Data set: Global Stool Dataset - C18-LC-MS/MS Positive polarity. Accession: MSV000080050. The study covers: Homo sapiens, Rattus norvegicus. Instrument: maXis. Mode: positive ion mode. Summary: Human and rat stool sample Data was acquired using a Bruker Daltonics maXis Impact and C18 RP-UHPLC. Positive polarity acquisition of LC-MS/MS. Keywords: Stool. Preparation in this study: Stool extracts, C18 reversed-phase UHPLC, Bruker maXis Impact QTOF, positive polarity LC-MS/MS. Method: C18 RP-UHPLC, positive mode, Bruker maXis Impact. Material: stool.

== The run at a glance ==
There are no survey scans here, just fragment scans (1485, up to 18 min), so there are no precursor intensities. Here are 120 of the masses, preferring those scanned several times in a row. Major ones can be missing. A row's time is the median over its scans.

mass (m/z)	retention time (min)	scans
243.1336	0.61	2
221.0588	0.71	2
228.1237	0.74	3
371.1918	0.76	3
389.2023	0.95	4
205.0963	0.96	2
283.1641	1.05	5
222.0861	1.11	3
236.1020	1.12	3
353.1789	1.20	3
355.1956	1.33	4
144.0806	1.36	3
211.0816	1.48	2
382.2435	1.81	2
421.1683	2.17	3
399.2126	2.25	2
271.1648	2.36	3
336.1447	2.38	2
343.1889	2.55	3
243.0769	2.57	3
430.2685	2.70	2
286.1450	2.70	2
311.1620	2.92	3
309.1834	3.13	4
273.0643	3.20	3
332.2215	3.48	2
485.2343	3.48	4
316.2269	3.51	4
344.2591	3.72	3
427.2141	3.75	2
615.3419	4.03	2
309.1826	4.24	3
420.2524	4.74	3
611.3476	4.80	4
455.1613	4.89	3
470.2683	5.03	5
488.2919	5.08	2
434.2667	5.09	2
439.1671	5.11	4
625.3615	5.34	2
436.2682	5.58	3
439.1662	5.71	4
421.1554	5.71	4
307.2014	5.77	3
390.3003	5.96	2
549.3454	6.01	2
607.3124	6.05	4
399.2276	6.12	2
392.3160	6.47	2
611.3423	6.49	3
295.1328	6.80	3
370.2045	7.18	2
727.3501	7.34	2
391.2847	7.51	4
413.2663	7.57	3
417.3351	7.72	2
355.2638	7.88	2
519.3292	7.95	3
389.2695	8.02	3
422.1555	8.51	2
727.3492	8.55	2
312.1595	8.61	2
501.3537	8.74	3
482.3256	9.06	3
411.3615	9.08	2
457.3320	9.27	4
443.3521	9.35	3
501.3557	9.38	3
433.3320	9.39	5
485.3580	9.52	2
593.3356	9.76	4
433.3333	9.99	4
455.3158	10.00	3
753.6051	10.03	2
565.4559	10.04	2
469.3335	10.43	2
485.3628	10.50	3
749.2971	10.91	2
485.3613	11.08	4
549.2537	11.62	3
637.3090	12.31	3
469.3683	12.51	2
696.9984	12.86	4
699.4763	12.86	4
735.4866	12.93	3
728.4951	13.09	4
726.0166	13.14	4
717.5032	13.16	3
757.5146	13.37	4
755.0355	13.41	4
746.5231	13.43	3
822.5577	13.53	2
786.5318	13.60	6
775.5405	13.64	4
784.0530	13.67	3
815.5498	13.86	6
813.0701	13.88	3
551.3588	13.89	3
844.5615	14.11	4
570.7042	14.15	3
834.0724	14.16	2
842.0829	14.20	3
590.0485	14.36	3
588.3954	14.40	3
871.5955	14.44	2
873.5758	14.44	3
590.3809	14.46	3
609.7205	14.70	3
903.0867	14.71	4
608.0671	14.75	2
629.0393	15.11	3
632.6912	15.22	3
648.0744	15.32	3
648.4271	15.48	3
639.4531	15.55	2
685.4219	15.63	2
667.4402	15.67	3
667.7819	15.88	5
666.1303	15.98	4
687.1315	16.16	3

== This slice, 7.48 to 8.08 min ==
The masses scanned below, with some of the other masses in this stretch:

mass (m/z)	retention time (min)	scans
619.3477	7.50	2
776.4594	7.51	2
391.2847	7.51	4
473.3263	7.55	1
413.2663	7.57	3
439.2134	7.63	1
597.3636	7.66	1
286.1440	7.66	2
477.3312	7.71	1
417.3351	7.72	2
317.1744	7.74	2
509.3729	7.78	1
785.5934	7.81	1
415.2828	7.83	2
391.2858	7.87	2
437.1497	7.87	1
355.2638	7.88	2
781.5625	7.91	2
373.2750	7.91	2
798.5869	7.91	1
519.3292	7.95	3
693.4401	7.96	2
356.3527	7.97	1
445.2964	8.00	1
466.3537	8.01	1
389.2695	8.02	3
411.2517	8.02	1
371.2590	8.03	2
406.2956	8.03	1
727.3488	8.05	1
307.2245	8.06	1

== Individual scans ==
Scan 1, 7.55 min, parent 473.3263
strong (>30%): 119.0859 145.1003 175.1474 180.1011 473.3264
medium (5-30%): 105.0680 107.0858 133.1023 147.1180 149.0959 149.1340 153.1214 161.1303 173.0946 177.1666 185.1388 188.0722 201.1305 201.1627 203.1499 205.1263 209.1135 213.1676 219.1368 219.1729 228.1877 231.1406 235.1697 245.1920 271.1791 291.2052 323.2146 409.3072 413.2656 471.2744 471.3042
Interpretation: Tentative composition C29H45O5+.

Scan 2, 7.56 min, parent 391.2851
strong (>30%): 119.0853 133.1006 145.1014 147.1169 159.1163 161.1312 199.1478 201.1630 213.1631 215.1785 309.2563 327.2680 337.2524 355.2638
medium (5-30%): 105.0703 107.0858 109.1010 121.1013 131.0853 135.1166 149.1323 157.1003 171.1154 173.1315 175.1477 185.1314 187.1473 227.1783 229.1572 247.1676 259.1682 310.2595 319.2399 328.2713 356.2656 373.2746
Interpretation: Putatively 12-Ketolithocholic acid (C24H38O4, [M+H]+): CC(CCC(=O)O)C1CCC2C3CCC4CC(O)CCC4(C)C3CC(=O)C12C. Compound class: Lipids and lipid-like molecules / Steroids and steroid derivatives.
Annotated peaks:
- 373.2746 C24H37O3+ loss of H2O
- 355.2638 C24H35O2+ loss of 2 H2O
- 337.2524 C24H33O+ loss of 3 H2O
- 327.2680 C23H35O+ loss of CH2O2 + H2O
- 319.2399 C24H31+
- 309.2563 C23H33+
- 259.1682 C17H23O2+
- 247.1676 C16H23O2+
- 229.1572 C16H21O+
- 227.1783 C17H23+
- 215.1785 C16H23+
- 213.1631 C16H21+
- 201.1630 C15H21+
- 199.1478 C15H19+
- 187.1473 C14H19+
- 185.1314 C14H17+
- 175.1477 C13H19+
- 173.1315 C13H17+
- 171.1154 C13H15+
- 161.1312 C12H17+
- 159.1163 C12H15+
- 157.1003 C12H13+
- 149.1323 C11H17+
- 147.1169 C11H15+
- 145.1014 C11H13+
- 135.1166 C10H15+
- 133.1006 C10H13+
- 131.0853 C10H11+
- 121.1013 C9H13+
- 119.0853 C9H11+
- 109.1010 C8H13+
- 107.0858 C8H11+
- 105.0703 C8H9+

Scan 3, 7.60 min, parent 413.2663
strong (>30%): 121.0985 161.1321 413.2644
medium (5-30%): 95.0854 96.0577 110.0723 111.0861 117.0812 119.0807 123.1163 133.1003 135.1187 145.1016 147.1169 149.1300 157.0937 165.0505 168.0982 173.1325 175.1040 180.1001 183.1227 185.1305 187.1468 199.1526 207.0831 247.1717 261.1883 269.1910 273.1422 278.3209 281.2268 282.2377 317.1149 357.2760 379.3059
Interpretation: Comes out with scan 2, and together they fit one molecule, C24H38O4, as [M+H]+ there and [M+Na]+ here. The ion is then C24H38NaO4+.

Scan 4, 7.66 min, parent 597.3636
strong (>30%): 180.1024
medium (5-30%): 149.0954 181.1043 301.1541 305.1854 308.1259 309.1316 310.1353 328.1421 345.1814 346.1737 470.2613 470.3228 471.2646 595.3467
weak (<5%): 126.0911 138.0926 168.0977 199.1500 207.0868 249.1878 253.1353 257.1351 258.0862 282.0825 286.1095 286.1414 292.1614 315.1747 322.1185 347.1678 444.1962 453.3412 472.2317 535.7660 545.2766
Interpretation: [M+H]+ of C33H48N4O6; best candidate, uncertain: Stercobilinogen, CCC1C(=O)NC(Cc2[nH]c(Cc3[nH]c(CC4NC(=O)C(C)C4CC)c(C)c3CCC(=O)O)c(CCC(=O)O)c2C)C1C. Class: Tetrapyrroles and derivatives. This scan alone may not settle the call.
Annotated peaks:
- 470.2613 C26H36N3O5+
- 347.1678 C17H23N4O4+
- 346.1737 C18H24N3O4+
- 345.1814 C19H25N2O4+
- 328.1421 C21H18N3O+
- 322.1185 C18H16N3O3+
- 315.1747 C23H23O+
- 310.1353 C21H16N3+
- 305.1854 C17H25N2O3+
- 301.1541 C17H21N2O3+
- 258.0862 C13H12N3O3+
- 253.1353 C16H17N2O+
- 180.1024 C10H14NO2+
- 168.0977 C4H14N3O4+
- 149.0954 C10H13O+
- 138.0926 C8H12NO+
- 126.0911 C7H12NO+
Candidates for C33H48N4O6 [M+H]+, with the chance of each:
- Stercobilinogen, CCC1C(=O)NC(Cc2[nH]c(Cc3[nH]c(CC4NC(=O)C(C)C4CC)c(C)c3CCC(=O)O)c(CCC(=O)O)c2C)C1C 67%
- not listed 33%

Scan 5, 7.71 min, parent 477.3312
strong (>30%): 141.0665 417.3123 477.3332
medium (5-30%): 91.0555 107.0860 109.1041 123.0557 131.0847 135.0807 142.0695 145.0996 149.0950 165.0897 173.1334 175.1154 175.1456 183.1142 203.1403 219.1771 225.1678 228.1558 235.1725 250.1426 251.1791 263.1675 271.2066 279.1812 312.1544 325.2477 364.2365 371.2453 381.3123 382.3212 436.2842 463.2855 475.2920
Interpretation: Tentative composition C27H45N2O5+. This scan alone may not settle the call.
Annotated peaks:
- 477.3332 C27H45N2O5+ (precursor)
- 417.3123 C25H41N2O3+ loss of C2H4O2
- 381.3123 C22H41N2O3+ loss of C5H4O2
- 325.2477 C18H33N2O3+
- 271.2066 C19H27O+
- 251.1791 C19H23+
- 250.1426 C14H20NO3+
- 203.1403 C9H19N2O3+
- 183.1142 C9H15N2O2+
- 173.1334 C13H17+
- 165.0897 C10H13O2+
- 149.0950 C10H13O+
- 145.0996 C11H13+
- 141.0665 C6H9N2O2+
- 135.0807 C9H11O+
- 131.0847 C10H11+
- 123.0557 C6H7N2O+
- 107.0860 C8H11+
- 91.0555 C7H7+

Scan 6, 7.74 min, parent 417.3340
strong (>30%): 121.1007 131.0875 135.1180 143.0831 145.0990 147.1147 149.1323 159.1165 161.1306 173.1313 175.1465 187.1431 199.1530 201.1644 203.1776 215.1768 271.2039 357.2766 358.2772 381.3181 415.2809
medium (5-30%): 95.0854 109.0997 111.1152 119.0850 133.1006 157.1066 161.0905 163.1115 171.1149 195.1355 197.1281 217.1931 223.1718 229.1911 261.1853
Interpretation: Tentative composition C27H45O3+. Much of the strong signal is not assigned to this ion.

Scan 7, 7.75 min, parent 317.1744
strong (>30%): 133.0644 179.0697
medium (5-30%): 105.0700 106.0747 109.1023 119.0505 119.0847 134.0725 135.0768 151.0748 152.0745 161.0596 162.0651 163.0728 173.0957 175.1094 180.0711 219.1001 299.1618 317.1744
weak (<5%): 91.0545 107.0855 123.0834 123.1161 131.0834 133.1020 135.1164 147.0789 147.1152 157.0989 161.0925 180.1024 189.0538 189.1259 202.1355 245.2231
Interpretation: C19H25O4+; most likely C19H24O4 as [M+H]+. No structure assigned.
Annotated peaks:
- 317.1744 C19H25O4+ (precursor)
- 299.1618 C19H23O3+ loss of H2O
- 219.1001 C13H15O3+ loss of C6H10O
- 189.1259 C13H17O+
- 179.0697 C10H11O3+
- 173.0957 C12H13O+
- 161.0596 C10H9O2+
- 151.0748 C9H11O2+
- 135.1164 C10H15+
- 133.0644 C9H9O+
- 119.0847 C9H11+
- 109.1023 C8H13+
- 105.0700 C8H9+

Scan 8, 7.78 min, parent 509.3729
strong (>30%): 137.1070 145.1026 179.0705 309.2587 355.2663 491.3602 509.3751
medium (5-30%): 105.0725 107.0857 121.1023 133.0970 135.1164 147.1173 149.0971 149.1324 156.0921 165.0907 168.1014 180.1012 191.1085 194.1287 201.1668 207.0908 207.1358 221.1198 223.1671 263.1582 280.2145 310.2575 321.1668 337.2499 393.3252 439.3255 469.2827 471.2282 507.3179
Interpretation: Precursor loses H2O to 491.3602. Fragments with one fitting formula: 149.1324 C11H17+, 149.0971 C10H13O+, 147.1173 C11H15+, 137.1070 C8H13N2+, 121.1023 C9H13+, 107.0857 C8H11+.

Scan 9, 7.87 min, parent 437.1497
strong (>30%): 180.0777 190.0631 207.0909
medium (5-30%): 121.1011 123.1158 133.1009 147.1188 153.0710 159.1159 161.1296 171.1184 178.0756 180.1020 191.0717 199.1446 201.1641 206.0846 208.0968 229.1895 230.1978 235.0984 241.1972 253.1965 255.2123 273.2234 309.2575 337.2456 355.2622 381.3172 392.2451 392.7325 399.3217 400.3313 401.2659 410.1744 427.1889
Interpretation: [M+H]+ of C22H21ClN6O2; best candidate, uncertain: Losartan carboxylic acid, CCCCc1nc(Cl)c(C(=O)O)n1Cc1ccc(-c2ccccc2-c2nn[nH]n2)cc1.

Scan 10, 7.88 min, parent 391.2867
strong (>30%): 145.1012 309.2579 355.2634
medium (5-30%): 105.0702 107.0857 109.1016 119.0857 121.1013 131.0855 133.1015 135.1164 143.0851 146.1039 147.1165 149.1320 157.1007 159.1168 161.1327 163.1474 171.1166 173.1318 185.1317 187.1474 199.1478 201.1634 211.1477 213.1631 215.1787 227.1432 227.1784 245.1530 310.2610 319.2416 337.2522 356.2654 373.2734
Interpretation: Level 2: 12-Ketolithocholic acid | C24H38O4 | [M+H]+ | C1CC2C(CC(=O)C3(C)C(C(C)CCC(=O)O)CCC23)C2(C)CCC(O)CC12 Isomers are not excluded. Class: Lipids and lipid-like molecules > Steroids and steroid derivatives.
Annotated peaks:
- 373.2734 C24H37O3+ loss of H2O
- 355.2634 C24H35O2+ loss of 2 H2O
- 337.2522 C24H33O+ loss of 3 H2O
- 319.2416 C24H31+
- 309.2579 C23H33+
- 245.1530 C16H21O2+
- 227.1784 C17H23+
- 215.1787 C16H23+
- 213.1631 C16H21+
- 201.1634 C15H21+
- 199.1478 C15H19+
- 187.1474 C14H19+
- 185.1317 C14H17+
- 173.1318 C13H17+
- 171.1166 C13H15+
- 163.1474 C12H19+
- 161.1327 C12H17+
- 159.1168 C12H15+
- 157.1007 C12H13+
- 149.1320 C11H17+
- 147.1165 C11H15+
- 145.1012 C11H13+
- 135.1164 C10H15+
- 133.1015 C10H13+
- 131.0855 C10H11+
- 121.1013 C9H13+
- 119.0857 C9H11+
- 109.1016 C8H13+
- 107.0857 C8H11+
- 105.0702 C8H9+

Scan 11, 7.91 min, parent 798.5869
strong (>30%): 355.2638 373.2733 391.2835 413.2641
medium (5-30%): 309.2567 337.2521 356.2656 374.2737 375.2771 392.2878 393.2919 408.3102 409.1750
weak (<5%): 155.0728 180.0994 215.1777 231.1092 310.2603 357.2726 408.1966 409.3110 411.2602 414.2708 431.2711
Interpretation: Appears at about the same time as scan 10, and the two masses fit one molecule, C24H38O4, as [M+H]+ there and [2M+NH4]+ here. So this ion is probably C48H80NO8+.
Annotated peaks:
- 408.3102 C24H42NO4+
- 391.2835 C24H39O4+
- 373.2733 C24H37O3+
- 355.2638 C24H35O2+
- 337.2521 C24H33O+
- 309.2567 C23H33+
- 215.1777 C16H23+

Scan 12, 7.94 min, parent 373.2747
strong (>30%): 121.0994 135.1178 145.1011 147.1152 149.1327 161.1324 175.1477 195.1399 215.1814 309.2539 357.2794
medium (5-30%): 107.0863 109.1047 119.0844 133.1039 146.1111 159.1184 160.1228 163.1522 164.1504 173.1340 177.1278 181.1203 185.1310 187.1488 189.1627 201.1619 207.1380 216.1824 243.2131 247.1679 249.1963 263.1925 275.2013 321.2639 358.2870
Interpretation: Elutes with scan 10, and together they fit one molecule, C24H38O4, as [M+H]+ there and [M+H-H2O]+ here. The ion is then C24H37O3+.

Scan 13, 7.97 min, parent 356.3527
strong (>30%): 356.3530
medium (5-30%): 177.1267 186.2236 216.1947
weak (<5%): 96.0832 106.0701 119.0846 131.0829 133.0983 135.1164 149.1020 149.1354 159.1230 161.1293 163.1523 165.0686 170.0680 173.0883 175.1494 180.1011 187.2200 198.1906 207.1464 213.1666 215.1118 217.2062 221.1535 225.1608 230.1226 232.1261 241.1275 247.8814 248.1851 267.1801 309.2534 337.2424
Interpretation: Tentative composition C22H46NO2+.

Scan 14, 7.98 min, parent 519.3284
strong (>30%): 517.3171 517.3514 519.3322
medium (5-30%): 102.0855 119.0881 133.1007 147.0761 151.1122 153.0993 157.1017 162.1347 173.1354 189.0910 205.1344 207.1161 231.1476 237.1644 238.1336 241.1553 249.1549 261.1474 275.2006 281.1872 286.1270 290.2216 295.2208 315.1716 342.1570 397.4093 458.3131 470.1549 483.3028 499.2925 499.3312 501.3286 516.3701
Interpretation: Precursor loses 2 H2O to 483.3028. Fragments with one fitting formula: 157.1017 C12H13+.

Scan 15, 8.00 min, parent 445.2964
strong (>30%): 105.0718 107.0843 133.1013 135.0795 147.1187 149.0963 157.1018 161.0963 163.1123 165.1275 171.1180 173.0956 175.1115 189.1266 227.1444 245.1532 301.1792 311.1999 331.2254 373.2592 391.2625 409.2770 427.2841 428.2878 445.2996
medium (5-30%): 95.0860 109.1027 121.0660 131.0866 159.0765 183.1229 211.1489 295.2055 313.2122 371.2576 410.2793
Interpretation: Precursor loses H2O to 427.2841, 2 H2O to 409.2770, 3 H2O to 391.2625. Fragments with one fitting formula: 157.1018 C12H13+, 133.1013 C10H13+, 95.0860 C7H11+.

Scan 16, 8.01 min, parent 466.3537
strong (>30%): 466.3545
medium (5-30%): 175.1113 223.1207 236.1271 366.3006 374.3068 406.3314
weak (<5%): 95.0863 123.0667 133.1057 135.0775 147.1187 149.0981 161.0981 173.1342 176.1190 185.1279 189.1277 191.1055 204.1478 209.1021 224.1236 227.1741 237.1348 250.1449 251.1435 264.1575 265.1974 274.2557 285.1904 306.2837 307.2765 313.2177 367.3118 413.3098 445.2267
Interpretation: Precursor loses C2H4O2 to 406.3314. Fragments with one fitting formula: 95.0863 C7H11+.

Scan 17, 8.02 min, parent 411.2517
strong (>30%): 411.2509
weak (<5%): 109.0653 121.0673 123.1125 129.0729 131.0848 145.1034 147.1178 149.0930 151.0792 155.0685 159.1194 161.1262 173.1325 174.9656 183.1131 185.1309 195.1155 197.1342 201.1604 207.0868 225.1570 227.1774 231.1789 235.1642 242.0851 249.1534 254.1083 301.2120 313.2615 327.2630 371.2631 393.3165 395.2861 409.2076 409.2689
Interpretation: Tentative composition C24H36NaO4+. This scan alone may not settle the call.

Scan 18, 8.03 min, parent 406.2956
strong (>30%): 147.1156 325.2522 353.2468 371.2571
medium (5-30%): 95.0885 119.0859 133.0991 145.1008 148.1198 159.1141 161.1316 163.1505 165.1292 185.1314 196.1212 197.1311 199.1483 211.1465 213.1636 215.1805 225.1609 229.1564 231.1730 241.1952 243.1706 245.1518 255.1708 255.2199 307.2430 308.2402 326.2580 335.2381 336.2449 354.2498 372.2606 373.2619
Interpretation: C24H40NO4+; most likely C24H36O4 as [M+NH4]+. No structure assigned. Class: Steroids and steroid derivatives.
Annotated peaks:
- 371.2571 C24H35O3+ loss of H2O + NH3
- 353.2468 C24H33O2+ loss of 2 H2O + NH3
- 335.2381 C24H31O+
- 325.2522 C23H33O+
- 307.2430 C23H31+
- 245.1518 C16H21O2+
- 241.1952 C18H25+
- 231.1730 C16H23O+
- 229.1564 C16H21O+
- 215.1805 C16H23+
- 213.1636 C16H21+
- 211.1465 C16H19+
- 199.1483 C15H19+
- 197.1311 C15H17+
- 185.1314 C14H17+
- 161.1316 C12H17+
- 147.1156 C11H15+
- 145.1008 C11H13+
- 119.0859 C9H11+
Candidates for C24H36O4 [M+NH4]+, with the chance of each:
- 3,12-Diketocholanic acid, CC(CCC(=O)O)C1CCC2C3CCC4CC(=O)CCC4(C)C3CC(=O)C12C 45%
- 3,7-Diketocholanic acid, CC(CCC(=O)O)C1CCC2C3C(=O)CC4CC(=O)CCC4(C)C3CCC12C 7%
- not listed 48%

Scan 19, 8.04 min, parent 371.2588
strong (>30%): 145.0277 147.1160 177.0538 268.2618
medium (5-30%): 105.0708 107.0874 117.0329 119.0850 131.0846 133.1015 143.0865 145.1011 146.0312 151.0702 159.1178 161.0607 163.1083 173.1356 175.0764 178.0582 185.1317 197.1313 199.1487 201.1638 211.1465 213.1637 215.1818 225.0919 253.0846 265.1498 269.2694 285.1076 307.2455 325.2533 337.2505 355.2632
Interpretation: Elutes with scan 18, and together they fit one molecule, C24H36O4, as [M+NH4]+ there and [M+H-H2O]+ here. The ion is then C24H35O3+.
Annotated peaks:
- 325.2533 C23H33O+ loss of CH2O2
- 213.1637 C16H21+
- 211.1465 C16H19+
- 201.1638 C15H21+
- 199.1487 C15H19+
- 197.1313 C15H17+
- 185.1317 C14H17+
- 177.0538 C10H9O3+
- 175.0764 C11H11O2+
- 161.0607 C10H9O2+
- 159.1178 C12H15+
- 147.1160 C11H15+
- 145.1011 C11H13+
- 145.0277 C9H5O2+
- 143.0865 C11H11+
- 133.1015 C10H13+
- 131.0846 C10H11+
- 119.0850 C9H11+
- 117.0329 C8H5O+
- 105.0708 C8H9+

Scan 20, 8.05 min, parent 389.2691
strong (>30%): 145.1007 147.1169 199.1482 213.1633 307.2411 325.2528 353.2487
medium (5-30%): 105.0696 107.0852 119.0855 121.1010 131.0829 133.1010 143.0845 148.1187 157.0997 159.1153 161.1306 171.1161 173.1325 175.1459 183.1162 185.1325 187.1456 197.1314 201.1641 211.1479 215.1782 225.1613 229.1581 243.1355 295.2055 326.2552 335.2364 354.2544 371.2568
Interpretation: Comes out with scan 18, and the two masses fit one molecule, C24H36O4, as [M+NH4]+ there and [M+H]+ here. [M+H]+ of C24H36O4; best candidate, uncertain: 3,12-Diketocholanic acid, CC(CCC(=O)O)C1CCC2C3CCC4CC(=O)CCC4(C)C3CC(=O)C12C. Class: Steroids and steroid derivatives.
Annotated peaks:
- 371.2568 C24H35O3+ loss of H2O
- 353.2487 C24H33O2+ loss of 2 H2O
- 335.2364 C24H31O+ loss of 3 H2O
- 325.2528 C23H33O+ loss of CH2O2 + H2O
- 307.2411 C23H31+
- 295.2055 C21H27O+
- 229.1581 C16H21O+
- 215.1782 C16H23+
- 213.1633 C16H21+
- 211.1479 C16H19+
- 201.1641 C15H21+
- 199.1482 C15H19+
- 197.1314 C15H17+
- 185.1325 C14H17+
- 183.1162 C14H15+
- 173.1325 C13H17+
- 171.1161 C13H15+
- 159.1153 C12H15+
- 157.0997 C12H13+
- 147.1169 C11H15+
- 145.1007 C11H13+
- 143.0845 C11H11+
- 133.1010 C10H13+
- 121.1010 C9H13+
- 119.0855 C9H11+
- 107.0852 C8H11+
- 105.0696 C8H9+
Candidates for C24H36O4 [M+H]+, with the chance of each:
- 3,12-Diketocholanic acid, CC(CCC(=O)O)C1CCC2C3CCC4CC(=O)CCC4(C)C3CC(=O)C12C 69%
- 7,12-Dioxo-5beta-cholan-24-oic acid, CC(CCC(=O)O)C1CCC2C3C(=O)CC4CCCCC4(C)C3CC(=O)C12C 3%
- not listed 28%

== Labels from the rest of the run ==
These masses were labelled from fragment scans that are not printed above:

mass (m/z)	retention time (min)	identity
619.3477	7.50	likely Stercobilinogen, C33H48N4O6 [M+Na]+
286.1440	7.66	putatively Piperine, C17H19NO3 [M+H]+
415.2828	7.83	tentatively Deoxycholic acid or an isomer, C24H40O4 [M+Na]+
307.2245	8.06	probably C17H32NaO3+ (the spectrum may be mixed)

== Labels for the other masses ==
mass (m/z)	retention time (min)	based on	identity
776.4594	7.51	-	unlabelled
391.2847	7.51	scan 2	putatively 12-Ketolithocholic acid, C24H38O4 [M+H]+
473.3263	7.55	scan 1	tentatively C29H45O5+
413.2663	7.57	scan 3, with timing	probably [M+Na]+ of the molecule that gives 391.2847 (putatively 12-Ketolithocholic acid)
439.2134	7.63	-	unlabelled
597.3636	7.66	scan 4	tentatively Stercobilinogen, C33H48N4O6 [M+H]+
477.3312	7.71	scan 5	tentatively C27H45N2O5+
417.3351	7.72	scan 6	tentatively C27H45O3+ (the spectrum may be mixed)
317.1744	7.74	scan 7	probably C19H24O4 [M+H]+
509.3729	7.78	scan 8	unlabelled
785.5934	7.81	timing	probably [2M+H]+ of the molecule that gives 415.2828 (tentatively Deoxycholic acid or an isomer)
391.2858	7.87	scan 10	putatively 12-Ketolithocholic acid, C24H38O4 [M+H]+
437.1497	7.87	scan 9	tentatively Losartan carboxylic acid, C22H21ClN6O2 [M+H]+
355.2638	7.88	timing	probably [M+H-2H2O]+ of the molecule that gives 391.2858 (putatively 12-Ketolithocholic acid)
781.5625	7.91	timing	probably [2M+H]+ of the molecule that gives 391.2858 (putatively 12-Ketolithocholic acid)
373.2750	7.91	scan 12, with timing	probably [M+H-H2O]+ of the molecule that gives 391.2858 (putatively 12-Ketolithocholic acid)
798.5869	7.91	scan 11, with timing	probably [2M+NH4]+ of the molecule that gives 391.2858 (putatively 12-Ketolithocholic acid)
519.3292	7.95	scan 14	unlabelled
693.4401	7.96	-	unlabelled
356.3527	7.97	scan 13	tentatively C22H46NO2+
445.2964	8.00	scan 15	unlabelled
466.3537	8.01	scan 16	unlabelled
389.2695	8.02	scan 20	tentatively 3,12-Diketocholanic acid, C24H36O4 [M+H]+
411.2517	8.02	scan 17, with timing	probably [M+Na]+ of the molecule that gives 389.2695 (tentatively 3,12-Diketocholanic acid)
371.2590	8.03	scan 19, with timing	probably [M+H-H2O]+ of the molecule that gives 389.2695 (tentatively 3,12-Diketocholanic acid)
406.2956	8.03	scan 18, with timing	probably [M+NH4]+ of the molecule that gives 389.2695 (tentatively 3,12-Diketocholanic acid)
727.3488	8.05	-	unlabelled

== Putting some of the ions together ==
- At 7.51 min, 2 masses probably come from one molecule, putatively 12-Ketolithocholic acid (C24H38O4): 391.2847 [M+H]+ and 413.2663 [M+Na]+.
- At 7.83 min, 2 masses probably come from one molecule, tentatively Deoxycholic acid or an isomer (C24H40O4): 415.2828 [M+Na]+ and 785.5934 [2M+H]+.
- At 7.87 min, 5 masses probably come from one molecule, putatively 12-Ketolithocholic acid (C24H38O4): 391.2858 [M+H]+, 373.2750 [M+H-H2O]+, 355.2638 [M+H-2H2O]+, 781.5625 [2M+H]+ and 798.5869 [2M+NH4]+.
- At 8.02 min, 4 masses probably come from one molecule, tentatively 3,12-Diketocholanic acid (C24H36O4): 389.2695 [M+H]+, 411.2517 [M+Na]+, 406.2956 [M+NH4]+ and 371.2590 [M+H-H2O]+.